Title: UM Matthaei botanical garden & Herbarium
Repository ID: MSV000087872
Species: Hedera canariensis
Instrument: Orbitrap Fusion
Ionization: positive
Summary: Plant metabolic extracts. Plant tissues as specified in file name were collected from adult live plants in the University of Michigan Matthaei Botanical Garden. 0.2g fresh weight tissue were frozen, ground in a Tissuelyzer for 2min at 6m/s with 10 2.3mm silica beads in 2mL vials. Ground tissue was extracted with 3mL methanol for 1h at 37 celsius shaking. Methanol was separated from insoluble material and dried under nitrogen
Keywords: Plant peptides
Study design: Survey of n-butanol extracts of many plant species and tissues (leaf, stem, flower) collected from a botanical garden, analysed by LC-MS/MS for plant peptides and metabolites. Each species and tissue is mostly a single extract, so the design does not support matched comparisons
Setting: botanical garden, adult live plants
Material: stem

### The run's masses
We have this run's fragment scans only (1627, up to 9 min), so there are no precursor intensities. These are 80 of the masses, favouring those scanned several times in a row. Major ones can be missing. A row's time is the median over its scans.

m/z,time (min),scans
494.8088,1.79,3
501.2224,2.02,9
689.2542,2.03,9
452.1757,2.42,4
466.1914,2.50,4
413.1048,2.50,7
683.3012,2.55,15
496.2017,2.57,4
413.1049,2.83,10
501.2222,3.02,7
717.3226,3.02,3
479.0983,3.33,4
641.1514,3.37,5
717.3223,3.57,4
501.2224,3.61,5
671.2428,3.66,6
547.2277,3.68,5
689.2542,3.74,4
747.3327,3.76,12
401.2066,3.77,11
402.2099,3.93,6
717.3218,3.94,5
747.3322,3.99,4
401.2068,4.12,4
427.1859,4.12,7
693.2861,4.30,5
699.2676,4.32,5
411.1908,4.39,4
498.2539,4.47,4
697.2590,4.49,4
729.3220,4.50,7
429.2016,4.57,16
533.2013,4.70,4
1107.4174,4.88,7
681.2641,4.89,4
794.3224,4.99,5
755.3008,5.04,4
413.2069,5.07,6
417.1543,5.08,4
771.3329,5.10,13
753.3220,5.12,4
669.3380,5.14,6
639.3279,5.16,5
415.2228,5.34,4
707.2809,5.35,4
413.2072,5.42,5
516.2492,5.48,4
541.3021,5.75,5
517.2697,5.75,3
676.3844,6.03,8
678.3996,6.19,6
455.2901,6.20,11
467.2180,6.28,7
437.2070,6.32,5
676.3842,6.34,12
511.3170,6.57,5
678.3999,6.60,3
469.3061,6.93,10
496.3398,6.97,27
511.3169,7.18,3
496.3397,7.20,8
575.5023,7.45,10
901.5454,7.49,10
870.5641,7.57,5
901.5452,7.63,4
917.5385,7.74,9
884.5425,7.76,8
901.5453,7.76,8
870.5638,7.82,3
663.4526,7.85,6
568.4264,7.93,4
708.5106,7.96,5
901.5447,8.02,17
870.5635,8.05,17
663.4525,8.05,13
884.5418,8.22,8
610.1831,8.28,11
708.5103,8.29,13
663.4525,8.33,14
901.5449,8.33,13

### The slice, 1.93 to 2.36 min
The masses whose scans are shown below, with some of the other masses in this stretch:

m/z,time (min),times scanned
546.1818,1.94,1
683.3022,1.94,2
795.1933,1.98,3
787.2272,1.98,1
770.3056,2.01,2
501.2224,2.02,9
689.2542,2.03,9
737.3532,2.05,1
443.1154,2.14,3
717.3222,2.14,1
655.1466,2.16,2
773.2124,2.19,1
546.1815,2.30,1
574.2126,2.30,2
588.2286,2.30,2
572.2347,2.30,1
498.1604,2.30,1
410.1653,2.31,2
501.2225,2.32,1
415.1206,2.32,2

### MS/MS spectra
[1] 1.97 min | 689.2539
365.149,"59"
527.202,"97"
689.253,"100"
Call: Neutral losses: C6H10O5 to 527.202, C12H20O10 to 365.149.

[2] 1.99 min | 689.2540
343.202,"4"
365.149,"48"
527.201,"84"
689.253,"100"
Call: Neutral losses: C6H10O5 to 527.201, C12H20O10 to 365.149.

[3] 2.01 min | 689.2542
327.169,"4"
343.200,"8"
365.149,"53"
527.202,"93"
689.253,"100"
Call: Neutral losses: C6H10O5 to 527.202, C12H20O10 to 365.149.

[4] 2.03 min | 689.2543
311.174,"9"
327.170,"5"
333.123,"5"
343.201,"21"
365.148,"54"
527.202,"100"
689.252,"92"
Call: Tentative formulas, best first: C33H41N2O14+ 0.35. Neutral losses: C6H10O5 to 527.202, C12H20O10 to 365.148.

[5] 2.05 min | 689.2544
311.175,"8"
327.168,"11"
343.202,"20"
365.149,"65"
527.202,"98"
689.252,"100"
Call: Neutral losses: C6H10O5 to 527.202, C12H20O10 to 365.149.

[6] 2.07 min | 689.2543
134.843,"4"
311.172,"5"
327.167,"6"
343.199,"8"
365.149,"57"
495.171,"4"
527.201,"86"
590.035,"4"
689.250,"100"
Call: Tentative formulas, best first: C33H41N2O14+ 0.16. Neutral losses: C6H10O5 to 527.201, C12H20O10 to 365.149.

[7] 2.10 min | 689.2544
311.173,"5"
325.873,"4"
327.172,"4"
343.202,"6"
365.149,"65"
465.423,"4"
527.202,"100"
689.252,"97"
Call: Neutral losses: C6H10O5 to 527.202, C12H20O10 to 365.149.

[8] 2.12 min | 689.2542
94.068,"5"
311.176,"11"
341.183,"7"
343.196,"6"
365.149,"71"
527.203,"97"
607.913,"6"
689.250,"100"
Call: Neutral losses: C6H10O5 to 527.203, C12H20O10 to 365.149.

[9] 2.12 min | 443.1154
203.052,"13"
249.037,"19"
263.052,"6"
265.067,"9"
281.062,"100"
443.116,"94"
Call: C17H24NaO12+; most likely C17H24O12 as [M+Na]+. No structure assigned. Confidence 1.00. Likely class: Prenol lipids.
Assigned peaks: 203.052 = C6H12NaO6+; 249.037 = C10H10NaO6+; 263.052 = C11H12NaO6+; 265.067 = C11H14NaO6+; 281.062 = C11H14NaO7+; 443.116 = C17H24NaO12+ precursor

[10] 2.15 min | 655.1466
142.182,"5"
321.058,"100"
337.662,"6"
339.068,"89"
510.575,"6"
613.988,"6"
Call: Best ion formula, uncertain: C26H32NaO18+. Confidence 0.73. Likely class: Benzene and substituted derivatives.
Assigned peaks: 321.058 = C13H14NaO8+; 339.068 = C13H16NaO9+

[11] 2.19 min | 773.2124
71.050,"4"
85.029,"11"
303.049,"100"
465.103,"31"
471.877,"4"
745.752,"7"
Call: C33H41O21+; most likely C33H40O21 as [M+H]+. No structure assigned. Confidence 0.99. Likely class: Flavonoids.
Chance of each structure for C33H40O21 [M+H]+: 8% CC1OC(OC2C(Oc3c(-c4ccc(O)c(O)c4)oc4cc(OC5OC(CO)C(O)C(O)C5O)cc(O)c4c3=O)OC(CO)C(O)C2O)C(O)C(O)C1O; 4% CC1OC(OCC2OC(Oc3c(-c4ccc(O)cc4)oc4cc(O)c(OC5OC(CO)C(O)C(O)C5O)c(O)c4c3=O)C(O)C(O)C2O)C(O)C(O)C1O; 3% CC1OC(OCC2OC(Oc3cc(O)c4c(=O)c(OC5OC(CO)C(O)C(O)C5O)c(-c5ccc(O)c(O)c5)oc4c3)C(O)C(O)C2O)C(O)C(O)C1O; 85% something else
Assigned peaks: 71.050 = C4H7O+; 85.029 = C4H5O2+; 303.049 = C15H11O7+; 465.103 = C21H21O12+

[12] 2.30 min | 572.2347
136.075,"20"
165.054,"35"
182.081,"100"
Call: By mass alone: 136.075 C8H10NO+. Possible markers: 136.075 (tyrosine immonium).

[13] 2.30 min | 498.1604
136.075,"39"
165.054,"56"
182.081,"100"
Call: Tentative formulas, best first: C22H28NO12+ 0.75; C23H32NO7S2+ 0.10. If right, neutral C22H24O12, [M+NH4]+. Under C22H28NO12+: fragments: 182.081 C9H12NO3+, 165.054 C9H9O3+.

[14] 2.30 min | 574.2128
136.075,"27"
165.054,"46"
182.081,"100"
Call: Best ion formula, uncertain: C25H36NO14+. Confidence 0.78.
Assigned peaks: 136.075 = C8H10NO+; 165.054 = C9H9O3+; 182.081 = C9H12NO3+

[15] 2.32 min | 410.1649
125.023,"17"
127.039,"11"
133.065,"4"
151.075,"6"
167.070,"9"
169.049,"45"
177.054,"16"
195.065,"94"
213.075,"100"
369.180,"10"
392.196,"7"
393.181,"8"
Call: C16H28NO11+; most likely C16H24O11 as [M+NH4]+. No structure assigned. Confidence 0.99.
Chance of each structure for C16H24O11 [M+NH4]+: 14% CC1OC(O)CC2C(C(=O)O)=COC(OC3OC(CO)C(O)C(O)C3O)C12 (in silico); 3% CC(O)C1C(OC2OC(CO)C(O)C(O)C2O)OC=C2C(=O)OC(O)CC21 (in silico); 83% something else
Assigned peaks: 125.023 = C6H5O3+; 127.039 = C6H7O3+; 133.065 = C9H9O+; 151.075 = C9H11O2+; 167.070 = C9H11O3+; 169.049 = C8H9O4+; 177.054 = C10H9O3+; 195.065 = C10H11O4+; 213.075 = C10H13O5+

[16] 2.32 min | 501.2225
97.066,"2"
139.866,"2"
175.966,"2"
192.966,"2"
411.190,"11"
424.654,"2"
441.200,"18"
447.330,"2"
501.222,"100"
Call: C26H33N2O8+; most likely C26H32N2O8 as [M+H]+. No structure assigned. A better scan would help confirm this. Confidence 0.71.
Assigned peaks: 411.190 = C23H27N2O5+ loss of C3H6O3; 441.200 = C24H29N2O6+ loss of C2H4O2; 501.222 = C26H33N2O8+ precursor

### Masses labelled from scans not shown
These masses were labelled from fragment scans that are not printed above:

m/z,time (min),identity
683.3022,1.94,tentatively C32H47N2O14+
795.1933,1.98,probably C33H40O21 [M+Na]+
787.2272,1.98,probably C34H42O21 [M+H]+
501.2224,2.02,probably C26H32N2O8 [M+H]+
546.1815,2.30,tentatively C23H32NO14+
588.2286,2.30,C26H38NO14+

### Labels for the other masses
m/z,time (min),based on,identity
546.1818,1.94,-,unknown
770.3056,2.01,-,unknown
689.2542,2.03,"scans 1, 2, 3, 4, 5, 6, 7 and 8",unknown
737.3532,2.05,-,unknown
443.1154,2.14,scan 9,probably C17H24O12 [M+Na]+
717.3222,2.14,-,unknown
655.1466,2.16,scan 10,tentatively C26H32NaO18+
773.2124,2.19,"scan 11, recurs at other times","probably C33H40O21 [M+H]+ (perhaps background, or a peak's tail)"
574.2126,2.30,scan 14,tentatively C25H36NO14+
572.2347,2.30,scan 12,unknown
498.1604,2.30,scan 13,unknown
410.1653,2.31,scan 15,probably C16H24O11 [M+NH4]+
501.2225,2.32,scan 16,probably C26H32N2O8 [M+H]+
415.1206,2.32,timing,probably [M+Na]+ of the molecule that gives 410.1653 (C16H24O11)

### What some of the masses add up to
- At 2.31 min, 2 masses probably come from one molecule, C16H24O11: 410.1653 [M+NH4]+ and 415.1206 [M+Na]+.